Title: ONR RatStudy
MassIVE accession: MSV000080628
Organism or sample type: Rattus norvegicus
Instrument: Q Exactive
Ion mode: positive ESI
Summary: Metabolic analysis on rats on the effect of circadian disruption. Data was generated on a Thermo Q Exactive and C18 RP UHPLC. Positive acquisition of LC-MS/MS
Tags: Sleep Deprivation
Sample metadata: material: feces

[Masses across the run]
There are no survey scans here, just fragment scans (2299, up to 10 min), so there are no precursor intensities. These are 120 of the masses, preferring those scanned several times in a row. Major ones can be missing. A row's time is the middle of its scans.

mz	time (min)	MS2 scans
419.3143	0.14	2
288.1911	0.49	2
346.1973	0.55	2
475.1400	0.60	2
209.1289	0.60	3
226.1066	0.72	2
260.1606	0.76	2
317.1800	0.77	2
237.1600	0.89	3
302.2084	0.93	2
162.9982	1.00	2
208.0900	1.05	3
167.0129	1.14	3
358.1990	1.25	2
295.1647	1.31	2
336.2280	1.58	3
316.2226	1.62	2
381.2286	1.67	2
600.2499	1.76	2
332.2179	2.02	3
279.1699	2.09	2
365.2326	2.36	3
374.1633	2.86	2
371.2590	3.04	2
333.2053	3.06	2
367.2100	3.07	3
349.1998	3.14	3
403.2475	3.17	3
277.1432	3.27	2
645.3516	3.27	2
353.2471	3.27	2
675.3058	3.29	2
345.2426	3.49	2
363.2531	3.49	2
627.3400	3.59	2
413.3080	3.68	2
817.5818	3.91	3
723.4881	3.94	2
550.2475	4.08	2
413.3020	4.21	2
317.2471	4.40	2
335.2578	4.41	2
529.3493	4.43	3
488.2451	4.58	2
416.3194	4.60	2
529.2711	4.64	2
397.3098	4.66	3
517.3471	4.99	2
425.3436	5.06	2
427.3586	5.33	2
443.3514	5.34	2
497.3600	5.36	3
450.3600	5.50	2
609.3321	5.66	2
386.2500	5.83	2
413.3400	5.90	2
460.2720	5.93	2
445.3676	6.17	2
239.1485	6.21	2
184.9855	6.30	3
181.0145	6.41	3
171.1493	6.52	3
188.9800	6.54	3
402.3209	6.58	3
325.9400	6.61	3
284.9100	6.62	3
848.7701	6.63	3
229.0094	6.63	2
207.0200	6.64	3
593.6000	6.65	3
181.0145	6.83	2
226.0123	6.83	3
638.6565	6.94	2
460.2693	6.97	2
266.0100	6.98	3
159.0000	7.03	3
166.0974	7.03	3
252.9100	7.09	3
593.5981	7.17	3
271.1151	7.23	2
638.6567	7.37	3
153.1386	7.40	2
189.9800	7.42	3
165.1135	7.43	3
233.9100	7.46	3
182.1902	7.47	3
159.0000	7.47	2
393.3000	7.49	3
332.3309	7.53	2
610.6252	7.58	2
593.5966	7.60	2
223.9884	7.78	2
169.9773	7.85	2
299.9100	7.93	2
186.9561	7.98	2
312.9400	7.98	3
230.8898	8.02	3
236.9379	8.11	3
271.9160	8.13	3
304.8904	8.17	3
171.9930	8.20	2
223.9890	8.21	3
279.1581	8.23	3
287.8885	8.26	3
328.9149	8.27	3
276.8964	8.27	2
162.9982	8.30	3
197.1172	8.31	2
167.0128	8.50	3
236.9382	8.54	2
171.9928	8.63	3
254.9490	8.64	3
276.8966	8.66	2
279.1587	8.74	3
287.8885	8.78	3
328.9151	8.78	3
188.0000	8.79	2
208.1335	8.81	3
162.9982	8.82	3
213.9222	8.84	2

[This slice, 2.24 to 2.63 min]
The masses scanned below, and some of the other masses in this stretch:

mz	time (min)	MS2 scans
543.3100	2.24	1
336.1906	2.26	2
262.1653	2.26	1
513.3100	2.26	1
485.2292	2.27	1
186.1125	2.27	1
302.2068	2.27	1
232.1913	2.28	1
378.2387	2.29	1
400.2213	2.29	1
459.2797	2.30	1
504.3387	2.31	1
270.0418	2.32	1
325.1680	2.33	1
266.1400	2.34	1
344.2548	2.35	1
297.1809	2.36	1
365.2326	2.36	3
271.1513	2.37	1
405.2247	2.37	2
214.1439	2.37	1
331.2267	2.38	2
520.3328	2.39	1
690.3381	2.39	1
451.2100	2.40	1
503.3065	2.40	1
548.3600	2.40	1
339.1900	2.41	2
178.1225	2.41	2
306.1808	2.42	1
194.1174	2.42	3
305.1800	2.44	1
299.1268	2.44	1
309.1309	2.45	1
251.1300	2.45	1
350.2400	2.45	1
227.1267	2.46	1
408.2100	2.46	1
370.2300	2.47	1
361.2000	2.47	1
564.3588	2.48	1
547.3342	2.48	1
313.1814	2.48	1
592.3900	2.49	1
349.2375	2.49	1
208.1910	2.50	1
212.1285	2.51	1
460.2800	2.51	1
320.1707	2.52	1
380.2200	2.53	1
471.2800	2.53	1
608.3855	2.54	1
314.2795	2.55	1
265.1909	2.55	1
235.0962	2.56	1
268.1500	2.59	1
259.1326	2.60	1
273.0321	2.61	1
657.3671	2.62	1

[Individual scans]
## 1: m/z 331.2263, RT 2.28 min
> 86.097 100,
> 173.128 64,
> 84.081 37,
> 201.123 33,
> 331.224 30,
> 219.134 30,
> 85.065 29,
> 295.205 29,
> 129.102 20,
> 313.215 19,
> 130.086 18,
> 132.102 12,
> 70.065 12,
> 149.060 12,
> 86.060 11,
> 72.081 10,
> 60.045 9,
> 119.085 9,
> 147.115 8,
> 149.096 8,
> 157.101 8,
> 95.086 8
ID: Precursor loses H2O to 313.215, 2 H2O to 295.205. By mass alone: 157.101 C12H13+, 119.085 C9H11+, 95.086 C7H11+, 86.097 C5H12N+, 86.060 C4H8NO+, 84.081 C5H10N+, 72.081 C4H10N+, 70.065 C4H8N+, 60.045 C2H6NO+. Formula: undetermined. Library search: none.

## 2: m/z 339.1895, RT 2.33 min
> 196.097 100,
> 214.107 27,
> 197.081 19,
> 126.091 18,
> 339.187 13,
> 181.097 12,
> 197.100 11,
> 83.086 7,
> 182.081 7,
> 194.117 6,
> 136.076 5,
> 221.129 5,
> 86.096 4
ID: Best ion formula, uncertain: C17H27N2O5+. This scan alone may not settle the call.
Assigned peaks:
- 339.187: C17H27N2O5+ (precursor)
- 221.129: C12H17N2O2+
- 214.107: C10H16NO4+
- 197.081: C10H13O4+
- 196.097: C10H14NO3+
- 194.117: C11H16NO2+
- 182.081: C9H12NO3+
- 181.097: C9H13N2O2+
- 136.076: C8H10NO+
- 126.091: C7H12NO+
- 86.096: C5H12N+
- 83.086: C6H11+

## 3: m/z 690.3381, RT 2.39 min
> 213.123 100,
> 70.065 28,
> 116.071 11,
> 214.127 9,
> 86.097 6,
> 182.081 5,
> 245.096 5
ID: The ion is C30H52N5O11S+.
Assigned peaks:
- 213.123: C10H17N2O3+
- 182.081: C9H12NO3+
- 116.071: C5H10NO2+
- 86.097: C5H12N+
- 70.065: C4H8N+

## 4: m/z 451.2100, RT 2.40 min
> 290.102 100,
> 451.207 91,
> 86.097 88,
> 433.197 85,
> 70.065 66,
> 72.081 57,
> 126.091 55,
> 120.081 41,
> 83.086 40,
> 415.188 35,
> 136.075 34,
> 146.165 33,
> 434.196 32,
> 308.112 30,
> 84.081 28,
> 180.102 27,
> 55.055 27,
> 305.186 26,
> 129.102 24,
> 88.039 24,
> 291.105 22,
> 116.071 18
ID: Best ion formula, uncertain: C22H31N2O8+.
Assigned peaks:
- 451.207: C22H31N2O8+ (precursor)
- 433.197: C22H29N2O7+
- 415.188: C22H27N2O6+
- 308.112: C15H18NO6+
- 305.186: C17H25N2O3+
- 290.102: C15H16NO5+
- 180.102: C10H14NO2+
- 136.075: C8H10NO+
- 129.102: C6H13N2O+
- 126.091: C7H12NO+
- 120.081: C8H10N+
- 116.071: C5H10NO2+
- 88.039: C3H6NO2+
- 86.097: C5H12N+
- 84.081: C5H10N+
- 83.086: C6H11+
- 72.081: C4H10N+
- 70.065: C4H8N+
- 55.055: C4H7+

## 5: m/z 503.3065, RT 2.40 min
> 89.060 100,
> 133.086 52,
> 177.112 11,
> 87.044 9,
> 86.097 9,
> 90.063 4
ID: [M+H]+ of undecaethylene glycol (C22H46O12); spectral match. OCCOCCOCCOCCOCCOCCOCCOCCOCCOCCOCCO. Belongs to Organooxygen compounds.
Assigned peaks:
- 177.112: C8H17O4+ from *CCOCCOCCOCCO
- 133.086: C6H13O3+ from *CCOCCOCCO
- 89.060: C4H9O2+ from *CCOCCO
- 87.044: C4H7O2+

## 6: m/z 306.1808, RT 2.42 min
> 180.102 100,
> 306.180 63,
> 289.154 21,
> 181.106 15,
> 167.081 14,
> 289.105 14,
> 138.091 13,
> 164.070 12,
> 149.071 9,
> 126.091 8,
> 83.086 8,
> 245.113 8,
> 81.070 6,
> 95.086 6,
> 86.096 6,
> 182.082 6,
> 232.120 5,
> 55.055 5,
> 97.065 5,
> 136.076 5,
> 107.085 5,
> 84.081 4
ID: The ion is C16H24N3O3+.
Assigned peaks:
- 306.180: C16H24N3O3+ (precursor)
- 289.154: C16H21N2O3+
- 182.082: C9H12NO3+
- 180.102: C10H14NO2+
- 167.081: C8H11N2O2+
- 164.070: C9H10NO2+
- 149.071: C8H9N2O+
- 138.091: C8H12NO+
- 136.076: C8H10NO+
- 126.091: C7H12NO+
- 107.085: C8H11+
- 97.065: C6H9O+
- 95.086: C7H11+
- 86.096: C5H12N+
- 84.081: C5H10N+
- 83.086: C6H11+
- 81.070: C6H9+
- 55.055: C4H7+

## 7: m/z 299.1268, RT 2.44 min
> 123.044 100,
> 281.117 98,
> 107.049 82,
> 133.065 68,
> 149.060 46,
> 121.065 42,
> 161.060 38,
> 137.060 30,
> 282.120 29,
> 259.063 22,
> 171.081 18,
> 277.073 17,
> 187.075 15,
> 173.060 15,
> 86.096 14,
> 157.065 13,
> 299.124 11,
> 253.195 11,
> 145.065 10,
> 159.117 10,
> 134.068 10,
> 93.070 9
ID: Level 4: C18H18O4 | [M+H]+.
Assigned peaks:
- 281.117: C18H17O3+
- 187.075: C12H11O2+
- 173.060: C11H9O2+
- 171.081: C12H11O+
- 161.060: C10H9O2+
- 159.117: C12H15+
- 157.065: C11H9O+
- 149.060: C9H9O2+
- 145.065: C10H9O+
- 137.060: C8H9O2+
- 133.065: C9H9O+
- 123.044: C7H7O2+
- 121.065: C8H9O+
- 107.049: C7H7O+
- 93.070: C7H9+

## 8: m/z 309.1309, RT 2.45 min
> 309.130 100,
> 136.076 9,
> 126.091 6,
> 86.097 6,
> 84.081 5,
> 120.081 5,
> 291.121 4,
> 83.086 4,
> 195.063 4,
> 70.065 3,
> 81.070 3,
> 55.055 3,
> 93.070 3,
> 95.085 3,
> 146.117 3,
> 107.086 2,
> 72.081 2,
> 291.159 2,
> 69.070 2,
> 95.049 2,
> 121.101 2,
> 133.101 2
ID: Ion C12H17N6O4+; neutral C12H16N6O4, RDBE 8; structure open.
Assigned peaks:
- 309.130: C12H17N6O4+ (precursor)
- 291.121: C12H15N6O3+
- 195.063: C6H7N6O2+
- 136.076: C8H10NO+
- 126.091: C7H12NO+
- 120.081: C8H10N+
- 107.086: C8H11+
- 95.085: C7H11+
- 95.049: C6H7O+
- 93.070: C7H9+
- 86.097: C5H12N+
- 84.081: C5H10N+
- 83.086: C6H11+
- 81.070: C6H9+
- 72.081: C4H10N+
- 70.065: C4H8N+
- 69.070: C5H9+
- 55.055: C4H7+

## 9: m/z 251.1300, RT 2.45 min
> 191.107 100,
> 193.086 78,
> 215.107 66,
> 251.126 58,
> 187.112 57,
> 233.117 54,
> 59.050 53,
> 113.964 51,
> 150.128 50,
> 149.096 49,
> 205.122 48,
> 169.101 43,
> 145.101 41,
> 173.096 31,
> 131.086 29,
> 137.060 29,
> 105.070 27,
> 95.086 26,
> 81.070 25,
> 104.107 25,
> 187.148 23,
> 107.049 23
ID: By mass alone: 150.128 C10H16N+, 145.101 C11H13+, 131.086 C10H11+, 105.070 C8H9+, 95.086 C7H11+, 81.070 C6H9+, 59.050 C3H7O+. Formula: undetermined. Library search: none.

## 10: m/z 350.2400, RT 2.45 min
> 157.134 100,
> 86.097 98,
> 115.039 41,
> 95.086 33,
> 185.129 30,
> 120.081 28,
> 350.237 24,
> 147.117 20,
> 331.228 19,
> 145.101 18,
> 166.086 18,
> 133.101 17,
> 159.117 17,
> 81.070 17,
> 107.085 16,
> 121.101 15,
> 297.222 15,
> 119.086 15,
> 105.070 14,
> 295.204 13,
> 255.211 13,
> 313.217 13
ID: By mass alone: 147.117 C11H15+, 145.101 C11H13+, 133.101 C10H13+, 121.101 C9H13+, 120.081 C8H10N+, 119.086 C9H11+, 115.039 C5H7O3+, 107.085 C8H11+, 105.070 C8H9+, 95.086 C7H11+, 86.097 C5H12N+, 81.070 C6H9+. Formula: undetermined. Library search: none.

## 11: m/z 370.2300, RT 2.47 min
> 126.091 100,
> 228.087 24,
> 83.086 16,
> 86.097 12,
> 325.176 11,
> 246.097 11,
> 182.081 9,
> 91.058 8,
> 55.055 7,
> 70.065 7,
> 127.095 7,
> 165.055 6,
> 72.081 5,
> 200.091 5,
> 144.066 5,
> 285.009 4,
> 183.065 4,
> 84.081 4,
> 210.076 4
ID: By mass alone: 86.097 C5H12N+, 83.086 C6H11+, 72.081 C4H10N+, 70.065 C4H8N+, 55.055 C4H7+. Formula: undetermined. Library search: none.

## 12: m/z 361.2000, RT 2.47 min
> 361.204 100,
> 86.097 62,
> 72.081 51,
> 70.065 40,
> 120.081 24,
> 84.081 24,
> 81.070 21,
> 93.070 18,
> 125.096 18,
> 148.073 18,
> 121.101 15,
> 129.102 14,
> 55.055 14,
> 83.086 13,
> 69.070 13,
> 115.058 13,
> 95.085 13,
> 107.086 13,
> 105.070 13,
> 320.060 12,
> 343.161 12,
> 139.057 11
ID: By mass alone: 121.101 C9H13+, 120.081 C8H10N+, 107.086 C8H11+, 105.070 C8H9+, 95.085 C7H11+, 93.070 C7H9+, 86.097 C5H12N+, 84.081 C5H10N+, 83.086 C6H11+, 81.070 C6H9+, 72.081 C4H10N+, 70.065 C4H8N+, 69.070 C5H9+, 55.055 C4H7+. Formula: undetermined. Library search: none.

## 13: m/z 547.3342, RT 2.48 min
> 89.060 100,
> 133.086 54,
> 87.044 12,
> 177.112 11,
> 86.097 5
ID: Likely dodecaethylene glycol, OCCOCCOCCOCCOCCOCCOCCOCCOCCOCCOCCOCCO (C24H50O13, [M+H]+). Class: Organooxygen compounds.
Candidates for C24H50O13 [M+H]+, with the chance of each:
- dodecaethylene glycol, OCCOCCOCCOCCOCCOCCOCCOCCOCCOCCOCCOCCO 83%
- something else 17%
Assigned peaks:
- 177.112: C8H17O4+ from *CCOCCOCCOCCO
- 133.086: C6H13O3+ from *CCOCCOCCO
- 89.060: C4H9O2+ from *CCOCCO
- 87.044: C4H7O2+

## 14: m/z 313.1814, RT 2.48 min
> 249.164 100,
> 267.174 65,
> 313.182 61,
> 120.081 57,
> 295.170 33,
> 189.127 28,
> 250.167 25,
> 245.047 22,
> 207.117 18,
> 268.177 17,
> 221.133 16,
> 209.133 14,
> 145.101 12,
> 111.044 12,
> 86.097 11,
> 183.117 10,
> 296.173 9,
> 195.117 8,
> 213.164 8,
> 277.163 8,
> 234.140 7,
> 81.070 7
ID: Precursor loses H2O to 295.170. By mass alone: 145.101 C11H13+, 86.097 C5H12N+, 81.070 C6H9+. Formula: undetermined. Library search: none.

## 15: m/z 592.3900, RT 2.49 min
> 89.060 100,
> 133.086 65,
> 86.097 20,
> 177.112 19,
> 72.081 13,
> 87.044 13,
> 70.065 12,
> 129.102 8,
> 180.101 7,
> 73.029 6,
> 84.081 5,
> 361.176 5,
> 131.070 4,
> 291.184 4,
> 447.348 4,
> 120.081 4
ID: Likely formula C26H54O13 ([M+NH4]+, ion C26H58NO13+). Class: Organooxygen compounds.
Candidates for C26H54O13 [M+NH4]+, with the chance of each:
- CCOCCOCCOCCOCCOCCOCCOCCOCCOCCOCCOCCOCCO 16%
- OCCOCCOCCOCCOCCOCCCCOCCOCCOCCOCCOCCOCCO 9%
- something else 75%
Assigned peaks:
- 180.101: C10H14NO2+
- 177.112: C8H17O4+
- 133.086: C6H13O3+
- 131.070: C6H11O3+
- 89.060: C4H9O2+
- 87.044: C4H7O2+
- 73.029: C3H5O2+

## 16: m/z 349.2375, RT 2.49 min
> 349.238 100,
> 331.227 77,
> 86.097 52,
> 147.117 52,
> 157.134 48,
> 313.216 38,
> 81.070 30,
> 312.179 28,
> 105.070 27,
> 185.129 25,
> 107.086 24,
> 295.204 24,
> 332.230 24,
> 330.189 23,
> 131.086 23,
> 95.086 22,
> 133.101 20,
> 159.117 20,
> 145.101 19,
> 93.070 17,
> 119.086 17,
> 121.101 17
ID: Precursor loses H2O to 331.227, 2 H2O to 313.216. By mass alone: 159.117 C12H15+, 147.117 C11H15+, 145.101 C11H13+, 133.101 C10H13+, 131.086 C10H11+, 121.101 C9H13+, 119.086 C9H11+, 107.086 C8H11+, 105.070 C8H9+, 95.086 C7H11+, 93.070 C7H9+, 86.097 C5H12N+, 81.070 C6H9+. Formula: undetermined. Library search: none.

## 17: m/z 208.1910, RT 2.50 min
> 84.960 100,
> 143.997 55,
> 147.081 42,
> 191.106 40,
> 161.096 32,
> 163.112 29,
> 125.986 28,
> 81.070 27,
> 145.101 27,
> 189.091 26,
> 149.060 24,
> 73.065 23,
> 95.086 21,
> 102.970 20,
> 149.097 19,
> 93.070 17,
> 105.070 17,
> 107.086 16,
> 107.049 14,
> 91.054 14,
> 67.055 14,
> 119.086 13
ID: Best ion formula, uncertain: C10H26NO3+. The call may need more than this one scan. Some main peaks are unassigned, so the spectrum may be mixed.

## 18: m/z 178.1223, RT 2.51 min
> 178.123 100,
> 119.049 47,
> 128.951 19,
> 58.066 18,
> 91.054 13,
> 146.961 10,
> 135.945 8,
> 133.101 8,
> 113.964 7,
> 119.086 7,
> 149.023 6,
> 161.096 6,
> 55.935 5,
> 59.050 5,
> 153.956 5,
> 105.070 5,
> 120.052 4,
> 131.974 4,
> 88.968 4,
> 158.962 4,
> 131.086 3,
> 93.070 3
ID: [M]+ of C11H16NO; best candidate, uncertain: trimethyl(phenacyl)azanium, C[N+](C)(C)CC(=O)c1ccccc1.
Candidates for C11H16NO [M]+, with the chance of each:
- trimethyl(phenacyl)azanium, C[N+](C)(C)CC(=O)c1ccccc1 59%
- something else 41%
Assigned peaks:
- 178.123: C11H16NO+ (precursor)
- 161.096: C11H13O+
- 133.101: C10H13+
- 131.086: C10H11+
- 119.086: C9H11+
- 119.049: C8H7O+
- 105.070: C8H9+
- 93.070: C7H9+
- 91.054: C7H7+
- 59.050: C3H7O+
- 58.066: C3H8N+

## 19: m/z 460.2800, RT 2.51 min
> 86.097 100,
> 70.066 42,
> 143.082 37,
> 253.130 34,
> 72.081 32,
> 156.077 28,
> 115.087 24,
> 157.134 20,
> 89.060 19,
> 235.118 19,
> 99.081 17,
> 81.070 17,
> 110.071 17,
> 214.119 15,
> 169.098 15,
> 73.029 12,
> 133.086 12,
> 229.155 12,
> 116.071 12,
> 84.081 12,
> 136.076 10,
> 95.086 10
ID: By mass alone: 157.134 C8H17N2O+, 143.082 C6H11N2O2+, 116.071 C5H10NO2+, 115.087 C5H11N2O+, 99.081 C6H11O+, 95.086 C7H11+, 89.060 C4H9O2+, 86.097 C5H12N+, 84.081 C5H10N+, 81.070 C6H9+, 73.029 C3H5O2+, 72.081 C4H10N+, 70.066 C4H8N+. Candidate ion formulas, none certain: C25H38N3O5+, score 0.20. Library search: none.

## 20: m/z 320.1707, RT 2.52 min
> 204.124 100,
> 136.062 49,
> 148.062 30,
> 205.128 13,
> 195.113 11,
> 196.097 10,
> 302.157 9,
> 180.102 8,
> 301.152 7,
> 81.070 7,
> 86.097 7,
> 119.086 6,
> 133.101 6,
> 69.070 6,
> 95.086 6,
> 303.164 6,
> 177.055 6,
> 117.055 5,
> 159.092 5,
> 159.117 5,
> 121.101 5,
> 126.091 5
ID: Likely formula C15H21N5O3 ([M+H]+, ion C15H22N5O3+).
Candidates for C15H21N5O3 [M+H]+, with the chance of each:
- CC(C)=CCNc1ncnc2c1ncn2C1CC(O)C(CO)O1 28%
- 5  -Deoxy-deoxyzeatin riboside, CC(C)=CCNc1ncnc2c1ncn2C1OC(C)C(O)C1O 3%
- something else 69%
Assigned peaks:
- 204.124: C10H14N5+
- 196.097: C10H14NO3+
- 195.113: C10H15N2O2+
- 180.102: C10H14NO2+
- 177.055: C10H9O3+
- 159.117: C12H15+
- 159.092: C10H11N2+
- 148.062: C6H6N5+
- 136.062: C5H6N5+
- 133.101: C10H13+
- 126.091: C7H12NO+
- 121.101: C9H13+
- 119.086: C9H11+
- 117.055: C5H9O3+
- 95.086: C7H11+
- 86.097: C5H12N+
- 81.070: C6H9+
- 69.070: C5H9+

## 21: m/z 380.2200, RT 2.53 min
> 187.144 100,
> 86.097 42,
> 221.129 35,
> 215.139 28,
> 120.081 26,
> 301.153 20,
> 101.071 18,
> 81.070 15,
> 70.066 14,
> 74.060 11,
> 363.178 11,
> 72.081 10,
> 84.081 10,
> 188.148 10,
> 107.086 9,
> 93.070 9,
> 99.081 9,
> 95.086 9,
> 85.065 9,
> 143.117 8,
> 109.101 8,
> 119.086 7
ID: [M+H]+ of C19H29N3O5; a weak lead is Thr-Ile-Phe, CCC(C)C(NC(=O)C(N)C(C)O)C(=O)NC(Cc1ccccc1)C(=O)O or something close to it.
Assigned peaks:
- 301.153: C17H21N2O3+
- 221.129: C12H17N2O2+
- 215.139: C10H19N2O3+
- 187.144: C9H19N2O2+
- 143.117: C7H15N2O+
- 120.081: C8H10N+
- 119.086: C9H11+
- 109.101: C8H13+
- 107.086: C8H11+
- 101.071: C4H9N2O+
- 99.081: C6H11O+
- 95.086: C7H11+
- 93.070: C7H9+
- 86.097: C5H12N+
- 85.065: C5H9O+
- 84.081: C5H10N+
- 81.070: C6H9+
- 74.060: C3H8NO+
- 72.081: C4H10N+
- 70.066: C4H8N+

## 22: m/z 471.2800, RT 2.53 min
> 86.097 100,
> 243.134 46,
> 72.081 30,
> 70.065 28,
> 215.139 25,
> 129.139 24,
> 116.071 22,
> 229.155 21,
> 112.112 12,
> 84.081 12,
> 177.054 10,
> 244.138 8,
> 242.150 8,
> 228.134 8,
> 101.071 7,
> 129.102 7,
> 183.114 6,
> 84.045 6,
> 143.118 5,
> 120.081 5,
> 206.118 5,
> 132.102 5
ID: Likely formula C22H38N4O7 ([M+H]+, ion C22H39N4O7+).
Assigned peaks:
- 243.134: C11H19N2O4+
- 242.150: C11H20N3O3+
- 229.155: C11H21N2O3+
- 228.134: C10H18N3O3+
- 215.139: C10H19N2O3+
- 206.118: C12H16NO2+
- 183.114: C9H15N2O2+
- 177.054: C10H9O3+
- 143.118: C7H15N2O+
- 132.102: C6H14NO2+
- 129.139: C7H17N2+
- 129.102: C6H13N2O+
- 120.081: C8H10N+
- 116.071: C5H10NO2+
- 112.112: C7H14N+
- 101.071: C4H9N2O+
- 86.097: C5H12N+
- 84.081: C5H10N+
- 84.045: C4H6NO+
- 72.081: C4H10N+
- 70.065: C4H8N+

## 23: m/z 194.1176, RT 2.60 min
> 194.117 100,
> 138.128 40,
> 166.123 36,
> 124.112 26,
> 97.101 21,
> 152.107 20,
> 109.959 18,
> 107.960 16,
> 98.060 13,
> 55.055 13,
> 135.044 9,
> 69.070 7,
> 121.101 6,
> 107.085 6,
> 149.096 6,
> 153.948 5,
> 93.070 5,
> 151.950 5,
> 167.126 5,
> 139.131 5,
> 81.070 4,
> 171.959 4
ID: The ion is C11H16NO2+.
Assigned peaks:
- 194.117: C11H16NO2+ (precursor)
- 166.123: C10H16NO+
- 152.107: C9H14NO+
- 149.096: C10H13O+
- 138.128: C9H16N+
- 135.044: C8H7O2+
- 124.112: C8H14N+
- 121.101: C9H13+
- 107.085: C8H11+
- 98.060: C5H8NO+
- 97.101: C7H13+
- 93.070: C7H9+
- 81.070: C6H9+
- 69.070: C5H9+
- 55.055: C4H7+

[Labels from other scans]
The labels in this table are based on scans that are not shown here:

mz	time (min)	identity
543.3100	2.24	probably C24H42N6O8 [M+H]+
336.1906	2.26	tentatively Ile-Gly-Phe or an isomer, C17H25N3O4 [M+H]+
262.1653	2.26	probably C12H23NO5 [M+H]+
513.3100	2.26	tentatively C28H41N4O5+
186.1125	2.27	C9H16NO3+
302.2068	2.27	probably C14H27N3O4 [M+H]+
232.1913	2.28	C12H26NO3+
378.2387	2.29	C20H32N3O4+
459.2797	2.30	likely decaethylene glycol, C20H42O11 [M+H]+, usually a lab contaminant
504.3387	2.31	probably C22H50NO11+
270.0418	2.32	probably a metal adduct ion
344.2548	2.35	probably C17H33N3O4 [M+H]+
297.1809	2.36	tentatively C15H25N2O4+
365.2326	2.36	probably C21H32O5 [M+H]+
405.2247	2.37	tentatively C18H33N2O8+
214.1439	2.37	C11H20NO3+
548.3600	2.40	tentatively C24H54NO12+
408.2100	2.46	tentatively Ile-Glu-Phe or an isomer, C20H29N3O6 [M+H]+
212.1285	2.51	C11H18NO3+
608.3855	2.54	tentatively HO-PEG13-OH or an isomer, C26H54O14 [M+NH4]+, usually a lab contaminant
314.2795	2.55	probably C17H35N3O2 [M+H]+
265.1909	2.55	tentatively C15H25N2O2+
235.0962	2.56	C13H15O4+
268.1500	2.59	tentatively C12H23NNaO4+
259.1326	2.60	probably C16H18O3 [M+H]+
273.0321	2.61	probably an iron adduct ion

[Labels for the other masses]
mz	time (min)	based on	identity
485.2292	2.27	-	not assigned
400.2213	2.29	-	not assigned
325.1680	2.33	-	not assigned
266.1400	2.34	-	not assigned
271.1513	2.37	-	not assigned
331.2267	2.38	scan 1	not assigned
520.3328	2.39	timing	probably [M+NH4]+ of the molecule that gives 503.3065 (putatively undecaethylene glycol), usually a lab contaminant
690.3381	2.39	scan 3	C30H52N5O11S+
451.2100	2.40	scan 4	tentatively C22H31N2O8+
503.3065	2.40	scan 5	putatively undecaethylene glycol, C22H46O12 [M+H]+, usually a lab contaminant
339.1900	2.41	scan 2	tentatively C17H27N2O5+
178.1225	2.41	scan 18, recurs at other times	tentatively trimethyl(phenacyl)azanium, C11H16NO [M]+ (perhaps background, or a peak's tail)
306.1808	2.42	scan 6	C16H24N3O3+
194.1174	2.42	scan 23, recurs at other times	C11H16NO2+ (perhaps background, or a peak's tail)
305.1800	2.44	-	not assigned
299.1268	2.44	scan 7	probably C18H18O4 [M+H]+
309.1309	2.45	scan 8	C12H17N6O4+
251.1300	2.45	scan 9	not assigned
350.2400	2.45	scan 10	not assigned
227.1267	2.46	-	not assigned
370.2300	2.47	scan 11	not assigned
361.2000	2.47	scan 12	not assigned
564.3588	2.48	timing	probably [M+NH4]+ of the molecule that gives 547.3342 (likely dodecaethylene glycol), usually a lab contaminant
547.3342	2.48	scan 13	likely dodecaethylene glycol, C24H50O13 [M+H]+, usually a lab contaminant
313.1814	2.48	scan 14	not assigned
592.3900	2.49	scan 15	probably C26H54O13 [M+NH4]+
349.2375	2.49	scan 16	not assigned
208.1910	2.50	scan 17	tentatively C10H26NO3+ (the spectrum may be mixed)
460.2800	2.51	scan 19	not assigned
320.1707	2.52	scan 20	probably C15H21N5O3 [M+H]+
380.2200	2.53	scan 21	tentatively Thr-Ile-Phe or an isomer, C19H29N3O5 [M+H]+
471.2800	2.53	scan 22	probably C22H38N4O7 [M+H]+
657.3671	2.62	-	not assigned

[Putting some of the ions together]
- At 2.40 min, 2 masses probably come from one molecule, putatively undecaethylene glycol (C22H46O12), usually a lab contaminant: 503.3065 [M+H]+ and 520.3328 [M+NH4]+.
- At 2.48 min, 2 masses probably come from one molecule, likely dodecaethylene glycol (C24H50O13), usually a lab contaminant: 547.3342 [M+H]+ and 564.3588 [M+NH4]+.